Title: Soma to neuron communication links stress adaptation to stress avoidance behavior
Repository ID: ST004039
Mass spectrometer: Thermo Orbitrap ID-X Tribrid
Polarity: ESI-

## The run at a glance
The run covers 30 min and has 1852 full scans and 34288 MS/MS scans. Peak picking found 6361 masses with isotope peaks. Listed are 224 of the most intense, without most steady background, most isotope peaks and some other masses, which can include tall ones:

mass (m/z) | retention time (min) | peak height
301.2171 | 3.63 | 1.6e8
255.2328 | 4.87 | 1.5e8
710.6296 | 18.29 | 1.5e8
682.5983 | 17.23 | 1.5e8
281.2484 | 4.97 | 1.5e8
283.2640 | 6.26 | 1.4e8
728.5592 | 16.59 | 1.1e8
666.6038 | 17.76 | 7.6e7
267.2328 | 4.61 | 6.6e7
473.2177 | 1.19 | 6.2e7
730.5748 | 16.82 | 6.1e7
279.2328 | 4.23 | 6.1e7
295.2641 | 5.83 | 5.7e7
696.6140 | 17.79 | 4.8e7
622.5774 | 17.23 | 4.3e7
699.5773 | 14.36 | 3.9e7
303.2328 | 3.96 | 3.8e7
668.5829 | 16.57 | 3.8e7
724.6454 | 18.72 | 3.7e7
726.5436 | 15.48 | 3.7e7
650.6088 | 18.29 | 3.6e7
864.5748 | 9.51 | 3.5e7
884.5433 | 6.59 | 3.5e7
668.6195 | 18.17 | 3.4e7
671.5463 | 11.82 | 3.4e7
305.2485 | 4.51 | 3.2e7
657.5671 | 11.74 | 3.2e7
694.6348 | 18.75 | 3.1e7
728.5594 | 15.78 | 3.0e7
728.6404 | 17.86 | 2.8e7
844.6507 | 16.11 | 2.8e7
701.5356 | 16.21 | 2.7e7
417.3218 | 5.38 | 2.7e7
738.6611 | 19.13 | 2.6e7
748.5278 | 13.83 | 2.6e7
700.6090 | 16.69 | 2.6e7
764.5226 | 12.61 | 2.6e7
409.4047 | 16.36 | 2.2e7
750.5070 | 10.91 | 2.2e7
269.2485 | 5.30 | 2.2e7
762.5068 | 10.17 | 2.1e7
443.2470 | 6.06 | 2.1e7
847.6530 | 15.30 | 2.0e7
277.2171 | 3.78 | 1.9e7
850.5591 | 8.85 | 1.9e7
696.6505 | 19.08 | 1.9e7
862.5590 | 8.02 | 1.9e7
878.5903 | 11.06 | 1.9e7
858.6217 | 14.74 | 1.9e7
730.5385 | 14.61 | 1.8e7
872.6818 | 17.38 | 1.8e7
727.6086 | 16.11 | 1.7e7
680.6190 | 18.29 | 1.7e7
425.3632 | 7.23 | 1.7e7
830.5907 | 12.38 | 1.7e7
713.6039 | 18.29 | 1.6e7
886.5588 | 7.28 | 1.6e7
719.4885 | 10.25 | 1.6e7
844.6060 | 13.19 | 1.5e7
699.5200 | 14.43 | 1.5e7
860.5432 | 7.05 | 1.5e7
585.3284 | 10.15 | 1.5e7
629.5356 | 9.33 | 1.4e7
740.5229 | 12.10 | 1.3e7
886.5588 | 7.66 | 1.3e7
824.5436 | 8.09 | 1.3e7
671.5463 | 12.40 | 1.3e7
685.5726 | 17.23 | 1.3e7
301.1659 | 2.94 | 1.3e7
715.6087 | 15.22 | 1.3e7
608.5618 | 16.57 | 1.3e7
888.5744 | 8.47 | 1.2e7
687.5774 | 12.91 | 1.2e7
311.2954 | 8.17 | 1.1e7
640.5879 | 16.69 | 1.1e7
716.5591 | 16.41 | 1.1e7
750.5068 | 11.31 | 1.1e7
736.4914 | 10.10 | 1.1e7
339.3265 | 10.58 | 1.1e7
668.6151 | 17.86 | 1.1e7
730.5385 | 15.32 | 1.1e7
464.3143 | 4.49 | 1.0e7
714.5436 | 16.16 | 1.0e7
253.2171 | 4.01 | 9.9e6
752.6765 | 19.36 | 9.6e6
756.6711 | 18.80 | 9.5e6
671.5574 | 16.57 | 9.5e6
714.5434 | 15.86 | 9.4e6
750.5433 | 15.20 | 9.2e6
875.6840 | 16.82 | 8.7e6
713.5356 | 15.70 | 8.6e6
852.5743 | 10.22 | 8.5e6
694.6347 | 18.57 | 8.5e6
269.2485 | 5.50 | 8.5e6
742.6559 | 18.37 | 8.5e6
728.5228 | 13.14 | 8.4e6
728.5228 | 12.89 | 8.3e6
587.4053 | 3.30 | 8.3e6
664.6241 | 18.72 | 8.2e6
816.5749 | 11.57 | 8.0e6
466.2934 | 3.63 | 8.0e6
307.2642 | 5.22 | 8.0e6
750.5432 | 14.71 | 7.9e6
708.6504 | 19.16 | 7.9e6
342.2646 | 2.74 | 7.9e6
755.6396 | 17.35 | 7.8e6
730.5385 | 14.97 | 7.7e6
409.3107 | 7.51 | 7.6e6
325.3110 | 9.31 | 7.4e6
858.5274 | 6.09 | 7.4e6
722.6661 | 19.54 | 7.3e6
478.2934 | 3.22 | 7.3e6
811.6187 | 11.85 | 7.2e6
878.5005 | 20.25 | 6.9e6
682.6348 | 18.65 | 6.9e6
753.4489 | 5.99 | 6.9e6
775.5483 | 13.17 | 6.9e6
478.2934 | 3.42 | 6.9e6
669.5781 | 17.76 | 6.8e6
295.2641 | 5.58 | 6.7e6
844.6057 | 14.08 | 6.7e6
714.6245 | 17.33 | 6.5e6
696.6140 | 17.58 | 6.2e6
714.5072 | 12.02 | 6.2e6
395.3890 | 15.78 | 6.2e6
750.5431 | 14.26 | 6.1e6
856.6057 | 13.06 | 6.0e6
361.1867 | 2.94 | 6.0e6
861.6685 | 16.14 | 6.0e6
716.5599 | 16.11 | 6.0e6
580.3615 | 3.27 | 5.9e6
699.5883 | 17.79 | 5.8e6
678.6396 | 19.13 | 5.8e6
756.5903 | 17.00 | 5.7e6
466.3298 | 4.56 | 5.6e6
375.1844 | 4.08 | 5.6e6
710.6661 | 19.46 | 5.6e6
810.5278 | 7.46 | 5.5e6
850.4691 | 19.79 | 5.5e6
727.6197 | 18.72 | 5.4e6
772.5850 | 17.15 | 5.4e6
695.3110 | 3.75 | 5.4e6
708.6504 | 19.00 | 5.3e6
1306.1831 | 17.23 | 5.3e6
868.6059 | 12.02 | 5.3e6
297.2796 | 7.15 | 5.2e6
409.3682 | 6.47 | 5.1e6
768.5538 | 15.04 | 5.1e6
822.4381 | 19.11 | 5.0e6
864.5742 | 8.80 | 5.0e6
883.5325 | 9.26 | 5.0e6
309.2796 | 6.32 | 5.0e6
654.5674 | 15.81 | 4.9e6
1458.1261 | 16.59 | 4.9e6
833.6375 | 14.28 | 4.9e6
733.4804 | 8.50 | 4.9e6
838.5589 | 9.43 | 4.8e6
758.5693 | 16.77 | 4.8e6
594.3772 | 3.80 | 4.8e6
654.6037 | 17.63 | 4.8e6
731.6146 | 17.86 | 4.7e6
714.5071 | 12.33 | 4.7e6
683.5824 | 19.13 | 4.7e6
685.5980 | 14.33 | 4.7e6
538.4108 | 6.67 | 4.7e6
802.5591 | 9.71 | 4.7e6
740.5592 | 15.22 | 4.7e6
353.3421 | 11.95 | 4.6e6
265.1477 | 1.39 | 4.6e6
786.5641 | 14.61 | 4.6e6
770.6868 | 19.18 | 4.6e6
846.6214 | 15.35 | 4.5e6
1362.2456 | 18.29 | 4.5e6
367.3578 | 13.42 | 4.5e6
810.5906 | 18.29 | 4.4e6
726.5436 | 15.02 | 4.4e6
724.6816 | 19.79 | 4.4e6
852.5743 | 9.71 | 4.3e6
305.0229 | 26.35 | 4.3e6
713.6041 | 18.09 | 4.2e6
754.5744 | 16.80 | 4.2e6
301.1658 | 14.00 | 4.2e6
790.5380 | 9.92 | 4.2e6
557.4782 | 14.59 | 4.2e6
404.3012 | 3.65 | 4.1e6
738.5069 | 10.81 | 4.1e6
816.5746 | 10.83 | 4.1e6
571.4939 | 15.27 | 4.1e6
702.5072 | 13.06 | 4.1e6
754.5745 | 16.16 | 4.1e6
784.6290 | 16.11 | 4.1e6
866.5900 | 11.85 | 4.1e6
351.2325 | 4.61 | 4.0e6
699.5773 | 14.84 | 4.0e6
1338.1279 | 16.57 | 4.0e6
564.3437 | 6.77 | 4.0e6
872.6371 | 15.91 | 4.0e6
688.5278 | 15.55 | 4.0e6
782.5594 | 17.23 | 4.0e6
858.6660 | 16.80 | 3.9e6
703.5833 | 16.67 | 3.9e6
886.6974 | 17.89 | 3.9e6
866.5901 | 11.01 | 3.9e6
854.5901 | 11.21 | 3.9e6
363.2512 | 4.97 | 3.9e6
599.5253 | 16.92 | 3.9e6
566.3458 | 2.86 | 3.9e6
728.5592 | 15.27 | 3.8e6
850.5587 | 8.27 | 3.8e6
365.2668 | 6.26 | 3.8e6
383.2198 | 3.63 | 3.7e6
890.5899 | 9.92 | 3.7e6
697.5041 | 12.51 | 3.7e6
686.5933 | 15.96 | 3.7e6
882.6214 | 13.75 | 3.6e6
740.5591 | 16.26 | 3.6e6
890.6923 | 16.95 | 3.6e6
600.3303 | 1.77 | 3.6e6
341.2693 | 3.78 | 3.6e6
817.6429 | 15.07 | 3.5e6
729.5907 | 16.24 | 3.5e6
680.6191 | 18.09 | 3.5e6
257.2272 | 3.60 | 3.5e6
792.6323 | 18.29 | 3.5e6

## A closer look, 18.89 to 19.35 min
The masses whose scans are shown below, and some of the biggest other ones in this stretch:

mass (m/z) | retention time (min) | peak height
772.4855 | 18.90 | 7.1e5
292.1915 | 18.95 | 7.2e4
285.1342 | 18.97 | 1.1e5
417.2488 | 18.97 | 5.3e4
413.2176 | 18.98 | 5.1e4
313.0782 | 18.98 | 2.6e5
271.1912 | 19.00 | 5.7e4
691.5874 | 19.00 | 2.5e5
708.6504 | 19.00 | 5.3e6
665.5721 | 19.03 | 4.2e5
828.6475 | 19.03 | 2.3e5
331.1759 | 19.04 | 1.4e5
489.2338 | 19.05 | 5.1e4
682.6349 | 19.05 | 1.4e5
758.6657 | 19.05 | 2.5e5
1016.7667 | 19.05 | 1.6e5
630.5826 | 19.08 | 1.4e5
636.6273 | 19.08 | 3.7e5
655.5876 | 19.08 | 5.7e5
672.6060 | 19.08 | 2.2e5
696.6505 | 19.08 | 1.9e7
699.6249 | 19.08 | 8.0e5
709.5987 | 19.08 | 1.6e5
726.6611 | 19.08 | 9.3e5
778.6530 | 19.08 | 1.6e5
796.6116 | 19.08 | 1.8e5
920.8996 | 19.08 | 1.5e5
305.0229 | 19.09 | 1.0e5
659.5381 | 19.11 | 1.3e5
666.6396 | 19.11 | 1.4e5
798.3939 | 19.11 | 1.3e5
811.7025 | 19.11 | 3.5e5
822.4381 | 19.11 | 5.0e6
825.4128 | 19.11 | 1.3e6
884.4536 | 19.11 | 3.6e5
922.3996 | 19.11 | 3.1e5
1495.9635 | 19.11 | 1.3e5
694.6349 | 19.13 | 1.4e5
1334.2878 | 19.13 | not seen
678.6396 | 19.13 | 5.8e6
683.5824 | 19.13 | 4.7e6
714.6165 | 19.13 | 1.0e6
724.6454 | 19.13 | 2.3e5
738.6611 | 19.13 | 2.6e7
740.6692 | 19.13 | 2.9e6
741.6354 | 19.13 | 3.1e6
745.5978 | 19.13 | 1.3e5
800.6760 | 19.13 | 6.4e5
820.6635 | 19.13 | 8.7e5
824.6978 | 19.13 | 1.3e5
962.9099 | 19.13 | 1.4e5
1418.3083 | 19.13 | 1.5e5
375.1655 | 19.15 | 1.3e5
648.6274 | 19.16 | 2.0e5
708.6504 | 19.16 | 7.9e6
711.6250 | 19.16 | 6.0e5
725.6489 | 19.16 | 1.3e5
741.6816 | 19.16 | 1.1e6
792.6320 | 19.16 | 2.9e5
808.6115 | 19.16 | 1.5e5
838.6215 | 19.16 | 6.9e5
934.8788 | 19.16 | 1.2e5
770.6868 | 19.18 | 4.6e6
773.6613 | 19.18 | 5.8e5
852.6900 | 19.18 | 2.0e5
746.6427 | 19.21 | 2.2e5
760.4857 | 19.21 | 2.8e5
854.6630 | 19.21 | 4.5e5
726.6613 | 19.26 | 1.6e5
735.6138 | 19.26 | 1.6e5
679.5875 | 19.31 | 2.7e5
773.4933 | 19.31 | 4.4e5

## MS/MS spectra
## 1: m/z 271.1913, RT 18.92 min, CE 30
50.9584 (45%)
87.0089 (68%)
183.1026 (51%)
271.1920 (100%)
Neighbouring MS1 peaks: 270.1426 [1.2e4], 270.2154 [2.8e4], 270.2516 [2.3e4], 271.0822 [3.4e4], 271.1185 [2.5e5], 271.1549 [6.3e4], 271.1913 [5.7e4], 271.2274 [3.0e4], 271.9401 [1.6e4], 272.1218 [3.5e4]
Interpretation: Ion formula probably C15H27O4-. Confidence 0.79. The spectrum may be mixed.
Peaks: m/z 271.1920 precursor; m/z 183.1026 C10H15O3- (C5H12O lost); m/z 87.0089 C3H3O3-

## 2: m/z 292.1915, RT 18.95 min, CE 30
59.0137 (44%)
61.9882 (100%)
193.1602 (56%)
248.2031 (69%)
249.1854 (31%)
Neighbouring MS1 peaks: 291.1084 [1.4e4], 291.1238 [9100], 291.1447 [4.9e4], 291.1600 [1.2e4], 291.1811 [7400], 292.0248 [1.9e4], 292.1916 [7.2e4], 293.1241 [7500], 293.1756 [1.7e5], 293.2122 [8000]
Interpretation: Ion formula probably C17H26NO3-. A better scan would help confirm this. Confidence 0.88.
Peaks: m/z 249.1854 C16H25O2- (HNCO lost); m/z 193.1602 C13H21O- (C4H5NO2 lost); m/z 59.0137 C2H3O2-

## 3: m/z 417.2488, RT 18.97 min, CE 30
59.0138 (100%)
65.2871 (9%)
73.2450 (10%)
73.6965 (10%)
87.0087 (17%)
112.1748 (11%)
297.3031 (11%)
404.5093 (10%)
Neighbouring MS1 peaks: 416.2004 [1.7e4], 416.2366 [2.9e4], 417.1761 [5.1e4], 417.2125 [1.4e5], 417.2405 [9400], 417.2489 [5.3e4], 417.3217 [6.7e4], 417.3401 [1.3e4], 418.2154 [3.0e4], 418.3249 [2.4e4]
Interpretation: Ion formula probably C21H37O8-. Confidence 0.85. The spectrum may be mixed.
Peaks: m/z 87.0087 C3H3O3-; m/z 59.0138 C2H3O2-

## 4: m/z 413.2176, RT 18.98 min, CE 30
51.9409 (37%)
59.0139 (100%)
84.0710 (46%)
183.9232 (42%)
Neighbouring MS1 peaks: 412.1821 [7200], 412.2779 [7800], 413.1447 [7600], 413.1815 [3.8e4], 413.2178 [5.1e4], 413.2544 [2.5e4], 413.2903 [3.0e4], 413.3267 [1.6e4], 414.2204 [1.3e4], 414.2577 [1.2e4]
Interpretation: Ion formula probably C21H33O8-. A better scan would help confirm this. Much of the strong signal is not assigned to this ion. The spectrum may be mixed.

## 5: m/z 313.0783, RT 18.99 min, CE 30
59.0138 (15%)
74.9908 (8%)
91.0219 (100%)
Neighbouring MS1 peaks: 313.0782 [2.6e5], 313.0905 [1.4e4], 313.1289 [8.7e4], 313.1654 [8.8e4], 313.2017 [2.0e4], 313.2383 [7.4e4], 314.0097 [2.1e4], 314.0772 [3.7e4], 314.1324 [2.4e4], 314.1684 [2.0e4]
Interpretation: Formula candidates: C11H21O6S2-, score 0.20. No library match. The spectrum may be mixed.

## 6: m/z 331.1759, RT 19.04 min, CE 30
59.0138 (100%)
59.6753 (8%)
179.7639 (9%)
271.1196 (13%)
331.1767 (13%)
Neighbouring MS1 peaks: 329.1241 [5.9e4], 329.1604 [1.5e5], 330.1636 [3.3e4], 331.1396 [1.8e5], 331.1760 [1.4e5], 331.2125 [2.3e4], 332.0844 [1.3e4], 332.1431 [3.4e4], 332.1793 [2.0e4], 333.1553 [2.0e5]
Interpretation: Ion formula C16H27O7-; adduct and structure open. A better scan would help confirm this. Confidence 0.96. The spectrum may be mixed.
Peaks: m/z 331.1767 precursor; m/z 271.1196 C13H19O6- (C3H8O lost); m/z 59.0138 C2H3O2-

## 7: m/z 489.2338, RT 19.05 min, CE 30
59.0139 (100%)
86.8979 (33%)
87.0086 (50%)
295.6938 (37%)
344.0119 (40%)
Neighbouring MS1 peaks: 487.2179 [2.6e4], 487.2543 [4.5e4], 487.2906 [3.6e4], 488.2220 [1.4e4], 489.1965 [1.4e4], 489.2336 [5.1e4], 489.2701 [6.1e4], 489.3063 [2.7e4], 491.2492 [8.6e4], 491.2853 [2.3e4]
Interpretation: Ion formula probably C23H37O11-. Another ion of the same compound would help confirm this. Confidence 0.56. The spectrum may be mixed.
Peaks: m/z 87.0086 C3H3O3-; m/z 59.0139 C2H3O2-

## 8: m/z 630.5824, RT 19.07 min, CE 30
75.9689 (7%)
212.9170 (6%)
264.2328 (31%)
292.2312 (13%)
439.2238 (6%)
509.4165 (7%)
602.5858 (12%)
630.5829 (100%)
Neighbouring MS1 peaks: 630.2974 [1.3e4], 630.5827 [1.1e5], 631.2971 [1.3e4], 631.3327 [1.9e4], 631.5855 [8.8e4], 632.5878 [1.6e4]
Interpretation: Ion formula probably C41H76NO3-. A better scan would help confirm this.

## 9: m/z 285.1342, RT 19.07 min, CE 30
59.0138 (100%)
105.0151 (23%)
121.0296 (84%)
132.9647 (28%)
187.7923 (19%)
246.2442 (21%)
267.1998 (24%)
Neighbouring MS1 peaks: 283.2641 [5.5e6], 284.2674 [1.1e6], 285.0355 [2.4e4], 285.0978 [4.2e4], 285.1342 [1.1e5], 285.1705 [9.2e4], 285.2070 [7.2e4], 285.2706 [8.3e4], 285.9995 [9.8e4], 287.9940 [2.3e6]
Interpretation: Ion formula probably C14H21O6-. A better scan would help confirm this. Confidence 0.88. The spectrum may be mixed.
Peaks: m/z 121.0296 C7H5O2-; m/z 59.0138 C2H3O2-

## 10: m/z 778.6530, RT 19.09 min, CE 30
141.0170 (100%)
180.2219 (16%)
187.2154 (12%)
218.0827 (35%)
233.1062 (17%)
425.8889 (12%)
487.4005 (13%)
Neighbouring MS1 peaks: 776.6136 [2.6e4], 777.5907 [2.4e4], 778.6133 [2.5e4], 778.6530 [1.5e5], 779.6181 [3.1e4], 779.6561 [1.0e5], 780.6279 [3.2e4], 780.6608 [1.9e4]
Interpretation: Ion formula probably C45H89NNaO7-. Another ion of the same compound would help confirm this. Confidence 0.89.
Peaks: m/z 487.4005 C28H55O6-; m/z 141.0170 C4H6NaO4-

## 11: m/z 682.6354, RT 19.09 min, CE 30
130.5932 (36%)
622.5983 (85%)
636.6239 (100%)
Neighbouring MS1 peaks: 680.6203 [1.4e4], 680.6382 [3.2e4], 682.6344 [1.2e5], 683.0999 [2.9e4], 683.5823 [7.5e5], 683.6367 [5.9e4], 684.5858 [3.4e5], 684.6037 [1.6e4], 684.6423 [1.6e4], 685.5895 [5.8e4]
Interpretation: Ion formula probably C42H84NO5-. A better scan would help confirm this.

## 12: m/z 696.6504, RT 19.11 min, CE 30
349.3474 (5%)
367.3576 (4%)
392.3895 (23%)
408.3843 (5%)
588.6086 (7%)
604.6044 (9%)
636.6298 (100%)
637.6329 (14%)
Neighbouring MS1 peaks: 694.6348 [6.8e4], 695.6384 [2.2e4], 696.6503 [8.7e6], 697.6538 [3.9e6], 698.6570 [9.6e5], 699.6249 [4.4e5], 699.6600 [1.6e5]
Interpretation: Lipid Cer 41:0;O2 (C41H83NO3, [M+CH3COO]-); chains and positions are not fixed. Confidence 0.97.
Peaks: m/z 636.6298 C41H82NO3- (C2H4O2 lost); m/z 604.6044 C40H78NO2- (C3H8O3 lost); m/z 588.6086 C40H78NO-; m/z 408.3843 C26H50NO2-; m/z 392.3895 C26H50NO-; m/z 367.3576 C24H47O2-; m/z 349.3474 C24H45O-

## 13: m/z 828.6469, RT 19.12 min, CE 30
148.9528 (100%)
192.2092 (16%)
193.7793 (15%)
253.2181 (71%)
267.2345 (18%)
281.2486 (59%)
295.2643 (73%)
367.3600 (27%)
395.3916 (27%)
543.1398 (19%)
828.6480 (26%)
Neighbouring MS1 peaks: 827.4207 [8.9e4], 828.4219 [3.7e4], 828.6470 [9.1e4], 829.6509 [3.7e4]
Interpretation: Likely formula C47H92NO8P ([M-H]-, ion C47H91NO8P-). Confidence 0.92. Likely class: Glycerophospholipids. A better scan would help confirm this.
Peaks: m/z 828.6480 precursor; m/z 295.2643 C19H35O2-; m/z 281.2486 C18H33O2-; m/z 253.2181 C16H29O2-; m/z 148.9528 C2NO5P-•

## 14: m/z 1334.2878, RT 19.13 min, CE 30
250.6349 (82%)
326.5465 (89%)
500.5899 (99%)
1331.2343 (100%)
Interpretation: Ion formula probably C84H169N2O8-. Another ion of the same compound would help confirm this. Much of the strong signal is not assigned to this ion.

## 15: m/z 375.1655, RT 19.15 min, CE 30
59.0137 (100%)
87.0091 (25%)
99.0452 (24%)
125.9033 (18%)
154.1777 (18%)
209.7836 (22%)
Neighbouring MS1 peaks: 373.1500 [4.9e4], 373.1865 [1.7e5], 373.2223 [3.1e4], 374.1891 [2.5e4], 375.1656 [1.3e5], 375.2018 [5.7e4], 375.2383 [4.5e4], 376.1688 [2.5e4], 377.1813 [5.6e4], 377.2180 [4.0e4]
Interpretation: Ion formula probably C17H27O9-. Confidence 0.62.
Peaks: m/z 99.0452 C5H7O2-; m/z 87.0091 C3H3O3-; m/z 59.0137 C2H3O2-

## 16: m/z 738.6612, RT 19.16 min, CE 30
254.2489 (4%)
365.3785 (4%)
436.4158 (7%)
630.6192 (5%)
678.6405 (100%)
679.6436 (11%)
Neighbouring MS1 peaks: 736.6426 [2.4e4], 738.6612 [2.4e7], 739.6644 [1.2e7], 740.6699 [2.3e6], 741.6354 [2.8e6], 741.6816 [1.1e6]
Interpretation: Likely formula C43H85NO4 ([M+CH3COO]-, ion C45H88NO6-). Confidence 0.99. Likely class: Sphingolipids.
Peaks: m/z 678.6405 C43H84NO4- (C2H4O2 lost); m/z 630.6192 C42H80NO2-; m/z 436.4158 C28H54NO2-; m/z 365.3785 C25H49O-; m/z 254.2489 C16H32NO-

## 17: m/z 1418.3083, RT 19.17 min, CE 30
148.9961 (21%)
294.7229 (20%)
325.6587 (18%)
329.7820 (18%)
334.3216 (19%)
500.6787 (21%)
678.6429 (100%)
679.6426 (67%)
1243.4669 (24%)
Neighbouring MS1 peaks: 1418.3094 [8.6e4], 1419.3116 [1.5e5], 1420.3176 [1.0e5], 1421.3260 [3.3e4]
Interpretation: Ion formula probably C88H173N2O10-. Another ion of the same compound would help confirm this. Much of the strong signal is not assigned to this ion.

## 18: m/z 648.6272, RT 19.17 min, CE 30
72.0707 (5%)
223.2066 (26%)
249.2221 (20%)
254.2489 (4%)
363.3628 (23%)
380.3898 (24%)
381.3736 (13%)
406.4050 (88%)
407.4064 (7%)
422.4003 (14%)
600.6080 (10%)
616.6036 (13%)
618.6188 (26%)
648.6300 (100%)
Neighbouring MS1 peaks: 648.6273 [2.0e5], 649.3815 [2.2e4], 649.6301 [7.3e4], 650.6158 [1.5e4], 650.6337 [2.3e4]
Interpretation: Lipid Cer 42:1;O2 (C42H83NO3, [M-H]-); chains and positions are not fixed. Confidence 0.97.
Peaks: m/z 648.6300 precursor; m/z 618.6188 C41H80NO2- (CH2O lost); m/z 616.6036 C41H78NO2- (CH4O lost); m/z 600.6080 C41H78NO- (CH4O2 lost); m/z 422.4003 C27H52NO2-; m/z 406.4050 C27H52NO-; m/z 381.3736 C25H49O2-; m/z 380.3898 C25H50NO-; m/z 363.3628 C25H47O-; m/z 254.2489 C16H32NO-; m/z 249.2221 C17H29O-; m/z 223.2066 C15H27O-

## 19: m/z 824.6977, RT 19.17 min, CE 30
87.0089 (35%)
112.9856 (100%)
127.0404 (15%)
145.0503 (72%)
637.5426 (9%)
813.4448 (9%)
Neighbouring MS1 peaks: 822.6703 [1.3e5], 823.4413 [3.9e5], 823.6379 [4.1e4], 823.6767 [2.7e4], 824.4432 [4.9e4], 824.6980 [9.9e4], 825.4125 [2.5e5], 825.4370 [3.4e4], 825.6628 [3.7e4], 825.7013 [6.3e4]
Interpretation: No formula scored well. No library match. The spectrum may be mixed.

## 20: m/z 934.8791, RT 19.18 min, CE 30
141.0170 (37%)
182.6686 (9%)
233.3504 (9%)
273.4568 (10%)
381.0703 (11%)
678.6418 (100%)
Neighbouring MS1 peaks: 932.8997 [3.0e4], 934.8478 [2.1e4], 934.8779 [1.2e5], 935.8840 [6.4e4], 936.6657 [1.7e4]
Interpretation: Ion formula probably C59H116NO6-. A better scan would help confirm this. Confidence 0.87.
Peaks: m/z 678.6418 C43H84NO4-

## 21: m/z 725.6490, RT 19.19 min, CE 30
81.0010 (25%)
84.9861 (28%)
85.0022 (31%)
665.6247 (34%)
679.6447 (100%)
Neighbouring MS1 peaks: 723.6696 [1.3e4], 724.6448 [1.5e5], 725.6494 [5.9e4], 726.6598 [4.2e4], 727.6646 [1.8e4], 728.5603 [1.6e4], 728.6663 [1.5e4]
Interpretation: Ion formula probably C44H86NO6-. What was isolated is the M+1 isotope of that ion.

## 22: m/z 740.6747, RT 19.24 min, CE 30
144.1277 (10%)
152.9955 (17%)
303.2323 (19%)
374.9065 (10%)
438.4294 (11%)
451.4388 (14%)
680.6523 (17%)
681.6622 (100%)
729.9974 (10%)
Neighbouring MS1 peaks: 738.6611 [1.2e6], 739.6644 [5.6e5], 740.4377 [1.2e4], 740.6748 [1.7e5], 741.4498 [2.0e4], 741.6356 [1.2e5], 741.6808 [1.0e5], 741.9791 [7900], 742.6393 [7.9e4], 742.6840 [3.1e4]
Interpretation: Ion formula probably C45H90NO6-. A better scan would help confirm this. Confidence 0.73.
Peaks: m/z 303.2323 C20H31O2-

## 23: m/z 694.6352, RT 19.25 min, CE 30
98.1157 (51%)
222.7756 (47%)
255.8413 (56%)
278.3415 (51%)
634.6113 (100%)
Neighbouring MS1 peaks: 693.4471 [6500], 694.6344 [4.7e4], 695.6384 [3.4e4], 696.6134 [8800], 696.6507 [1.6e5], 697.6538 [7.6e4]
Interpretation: Ion formula probably C43H84NO5-. Much of the strong signal is not assigned to this ion.

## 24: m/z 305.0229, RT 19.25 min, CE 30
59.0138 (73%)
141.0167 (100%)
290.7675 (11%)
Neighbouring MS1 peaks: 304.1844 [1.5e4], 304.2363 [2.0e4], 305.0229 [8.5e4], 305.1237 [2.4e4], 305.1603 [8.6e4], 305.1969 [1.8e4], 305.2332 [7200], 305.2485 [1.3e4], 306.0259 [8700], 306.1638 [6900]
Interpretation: Likely salt cluster ion: C8H12O8Na3-. A better scan would help confirm this. Confidence 0.95. The spectrum may be mixed.

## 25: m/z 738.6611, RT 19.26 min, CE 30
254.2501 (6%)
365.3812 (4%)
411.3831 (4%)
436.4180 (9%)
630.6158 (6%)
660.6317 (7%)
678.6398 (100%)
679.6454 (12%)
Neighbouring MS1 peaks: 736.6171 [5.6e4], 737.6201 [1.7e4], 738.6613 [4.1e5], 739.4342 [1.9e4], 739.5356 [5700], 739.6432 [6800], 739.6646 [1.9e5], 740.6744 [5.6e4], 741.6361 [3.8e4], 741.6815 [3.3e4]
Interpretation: Likely formula C43H85NO4 ([M+CH3COO]-, ion C45H88NO6-). Confidence 0.98. Likely class: Sphingolipids.
Peaks: m/z 678.6398 C43H84NO4- (C2H4O2 lost); m/z 660.6317 C43H82NO3- (C2H6O3 lost); m/z 411.3831 C26H51O3-

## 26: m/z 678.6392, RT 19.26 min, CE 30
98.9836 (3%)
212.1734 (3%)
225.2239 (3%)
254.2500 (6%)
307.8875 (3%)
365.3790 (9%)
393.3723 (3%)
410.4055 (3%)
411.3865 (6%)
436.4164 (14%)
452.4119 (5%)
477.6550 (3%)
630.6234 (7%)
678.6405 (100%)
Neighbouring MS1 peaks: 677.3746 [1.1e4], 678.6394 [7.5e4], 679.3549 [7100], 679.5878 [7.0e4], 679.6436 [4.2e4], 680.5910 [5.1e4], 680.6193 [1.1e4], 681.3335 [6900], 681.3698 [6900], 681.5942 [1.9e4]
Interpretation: Comes out with scan 16, and together they fit one molecule, C43H85NO4, as [M+CH3COO]- there and [M-H]- here. The ion is then C43H84NO4-.

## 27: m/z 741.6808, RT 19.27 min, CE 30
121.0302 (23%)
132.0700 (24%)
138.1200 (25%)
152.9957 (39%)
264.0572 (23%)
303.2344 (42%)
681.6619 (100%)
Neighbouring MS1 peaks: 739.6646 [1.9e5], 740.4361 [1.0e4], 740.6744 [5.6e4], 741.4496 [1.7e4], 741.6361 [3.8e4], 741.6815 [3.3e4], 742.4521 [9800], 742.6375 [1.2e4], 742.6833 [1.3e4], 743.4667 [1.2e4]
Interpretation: Ion formula probably C45H90NO6-. What was isolated is the M+1 isotope of that ion. The spectrum may be mixed.

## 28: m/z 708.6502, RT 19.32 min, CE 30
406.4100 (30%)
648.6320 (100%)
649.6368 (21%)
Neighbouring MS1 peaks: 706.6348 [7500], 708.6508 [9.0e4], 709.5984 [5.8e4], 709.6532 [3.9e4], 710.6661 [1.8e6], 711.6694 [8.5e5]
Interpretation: Ion formula C44H86NO5-; adduct and structure open.

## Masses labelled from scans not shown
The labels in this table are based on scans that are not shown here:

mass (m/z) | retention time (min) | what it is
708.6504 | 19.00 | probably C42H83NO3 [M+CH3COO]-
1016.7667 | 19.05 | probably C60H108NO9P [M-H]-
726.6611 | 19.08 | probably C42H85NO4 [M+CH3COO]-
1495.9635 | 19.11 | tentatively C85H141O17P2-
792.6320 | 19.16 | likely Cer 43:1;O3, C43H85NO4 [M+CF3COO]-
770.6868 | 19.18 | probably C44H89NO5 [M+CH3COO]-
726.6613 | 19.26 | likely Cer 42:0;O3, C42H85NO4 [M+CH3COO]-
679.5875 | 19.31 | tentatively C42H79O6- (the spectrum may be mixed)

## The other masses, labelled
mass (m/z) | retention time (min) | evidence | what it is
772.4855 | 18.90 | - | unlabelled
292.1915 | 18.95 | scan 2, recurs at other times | tentatively C17H26NO3- (perhaps background, or a peak's tail)
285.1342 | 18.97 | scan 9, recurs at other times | tentatively C14H21O6- (the spectrum may be mixed) (perhaps background, or a peak's tail)
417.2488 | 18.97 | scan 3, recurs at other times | tentatively C21H37O8- (the spectrum may be mixed) (perhaps background, or a peak's tail)
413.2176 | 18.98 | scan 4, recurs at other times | tentatively C21H33O8- (the spectrum may be mixed) (perhaps background, or a peak's tail)
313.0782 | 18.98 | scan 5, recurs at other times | unlabelled (perhaps background, or a peak's tail)
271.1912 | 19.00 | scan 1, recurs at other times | tentatively C15H27O4- (the spectrum may be mixed) (perhaps background, or a peak's tail)
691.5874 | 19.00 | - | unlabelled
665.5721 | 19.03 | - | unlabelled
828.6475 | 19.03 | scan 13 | probably C47H92NO8P [M-H]-
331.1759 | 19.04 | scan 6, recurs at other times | probably C16H27O7- (the spectrum may be mixed) (perhaps background, or a peak's tail)
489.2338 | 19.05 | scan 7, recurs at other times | tentatively C23H37O11- (the spectrum may be mixed) (perhaps background, or a peak's tail)
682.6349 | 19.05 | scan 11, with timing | probably [M+HCOO]- of the molecule that gives 696.6505 (Cer 41:0;O2)
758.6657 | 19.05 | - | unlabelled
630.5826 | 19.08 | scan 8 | tentatively C41H76NO3-
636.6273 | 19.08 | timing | probably [M-H]- of the molecule that gives 696.6505 (Cer 41:0;O2)
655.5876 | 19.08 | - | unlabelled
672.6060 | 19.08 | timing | probably [M+Cl]- of the molecule that gives 696.6505 (Cer 41:0;O2)
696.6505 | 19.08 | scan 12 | Cer 41:0;O2, C41H83NO3 [M+CH3COO]-
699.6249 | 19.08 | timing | probably [M+NO3]- of the molecule that gives 696.6505 (Cer 41:0;O2)
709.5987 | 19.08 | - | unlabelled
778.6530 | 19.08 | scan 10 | tentatively C45H89NNaO7-
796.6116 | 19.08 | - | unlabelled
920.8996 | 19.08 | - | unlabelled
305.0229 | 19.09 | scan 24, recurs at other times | probably a salt cluster ion (perhaps background, or a peak's tail)
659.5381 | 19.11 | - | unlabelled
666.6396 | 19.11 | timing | probably [M-H]- of the molecule that gives 726.6611 (C42H85NO4)
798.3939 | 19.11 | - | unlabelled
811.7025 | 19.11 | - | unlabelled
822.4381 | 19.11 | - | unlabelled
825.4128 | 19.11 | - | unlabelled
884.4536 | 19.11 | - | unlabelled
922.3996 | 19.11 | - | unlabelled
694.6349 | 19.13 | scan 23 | tentatively C43H84NO5- (the spectrum may be mixed)
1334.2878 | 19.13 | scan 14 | tentatively C84H169N2O8- (the spectrum may be mixed) (not in the survey scan, so doubtful)
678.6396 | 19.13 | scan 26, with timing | probably [M-H]- of the molecule that gives 792.6320 (likely Cer 43:1;O3)
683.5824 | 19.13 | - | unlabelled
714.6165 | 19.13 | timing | probably [M+Cl]- of the molecule that gives 792.6320 (likely Cer 43:1;O3)
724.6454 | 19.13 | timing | probably [M+HCOO]- of the molecule that gives 792.6320 (likely Cer 43:1;O3)
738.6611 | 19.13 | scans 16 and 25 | probably C43H85NO4 [M+CH3COO]-
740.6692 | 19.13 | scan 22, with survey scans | probably an isotope peak of 738.6611, and not the ion that its scan alone suggests
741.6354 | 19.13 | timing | probably [M+NO3]- of the molecule that gives 792.6320 (likely Cer 43:1;O3)
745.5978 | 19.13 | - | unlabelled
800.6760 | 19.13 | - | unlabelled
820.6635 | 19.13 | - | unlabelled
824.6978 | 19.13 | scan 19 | unlabelled
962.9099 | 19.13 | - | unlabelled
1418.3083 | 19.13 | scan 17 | tentatively C88H173N2O10- (the spectrum may be mixed)
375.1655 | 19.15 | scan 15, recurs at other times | tentatively C17H27O9- (perhaps background, or a peak's tail)
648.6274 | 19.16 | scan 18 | Cer 42:1;O2, C42H83NO3 [M-H]-
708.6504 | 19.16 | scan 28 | probably C44H86NO5-
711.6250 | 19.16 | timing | probably [M+NO3]- of the molecule that gives 648.6274 (Cer 42:1;O2)
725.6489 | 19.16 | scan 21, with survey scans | probably an isotope peak of 724.6454
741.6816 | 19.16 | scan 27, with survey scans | probably an isotope peak of 738.6611
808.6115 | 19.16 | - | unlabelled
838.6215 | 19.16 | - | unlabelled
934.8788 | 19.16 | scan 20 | tentatively C59H116NO6-
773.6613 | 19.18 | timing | probably [M+NO3]- of the molecule that gives 770.6868 (C44H89NO5)
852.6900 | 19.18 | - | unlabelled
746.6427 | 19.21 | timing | probably [M+Cl]- of the molecule that gives 770.6868 (C44H89NO5)
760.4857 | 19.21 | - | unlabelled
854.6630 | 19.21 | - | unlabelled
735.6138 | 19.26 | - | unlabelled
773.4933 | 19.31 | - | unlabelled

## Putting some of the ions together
- At 19.08 min, 5 masses probably come from one molecule, Cer 41:0;O2 (C41H83NO3): 696.6505 [M+CH3COO]-, 636.6273 [M-H]-, 682.6349 [M+HCOO]-, 672.6060 [M+Cl]- and 699.6249 [M+NO3]-.
- At 19.08 min, 2 masses probably come from one molecule, C42H85NO4: 726.6611 [M+CH3COO]- and 666.6396 [M-H]-.
- At 19.16 min, 2 masses probably come from one molecule, Cer 42:1;O2 (C42H83NO3): 648.6274 [M-H]- and 711.6250 [M+NO3]-.
- At 19.16 min, 5 masses probably come from one molecule, likely Cer 43:1;O3 (C43H85NO4): 792.6320 [M+CF3COO]-, 678.6396 [M-H]-, 724.6454 [M+HCOO]-, 714.6165 [M+Cl]- and 741.6354 [M+NO3]-.
- At 19.18 min, 3 masses probably come from one molecule, C44H89NO5: 770.6868 [M+CH3COO]-, 746.6427 [M+Cl]- and 773.6613 [M+NO3]-.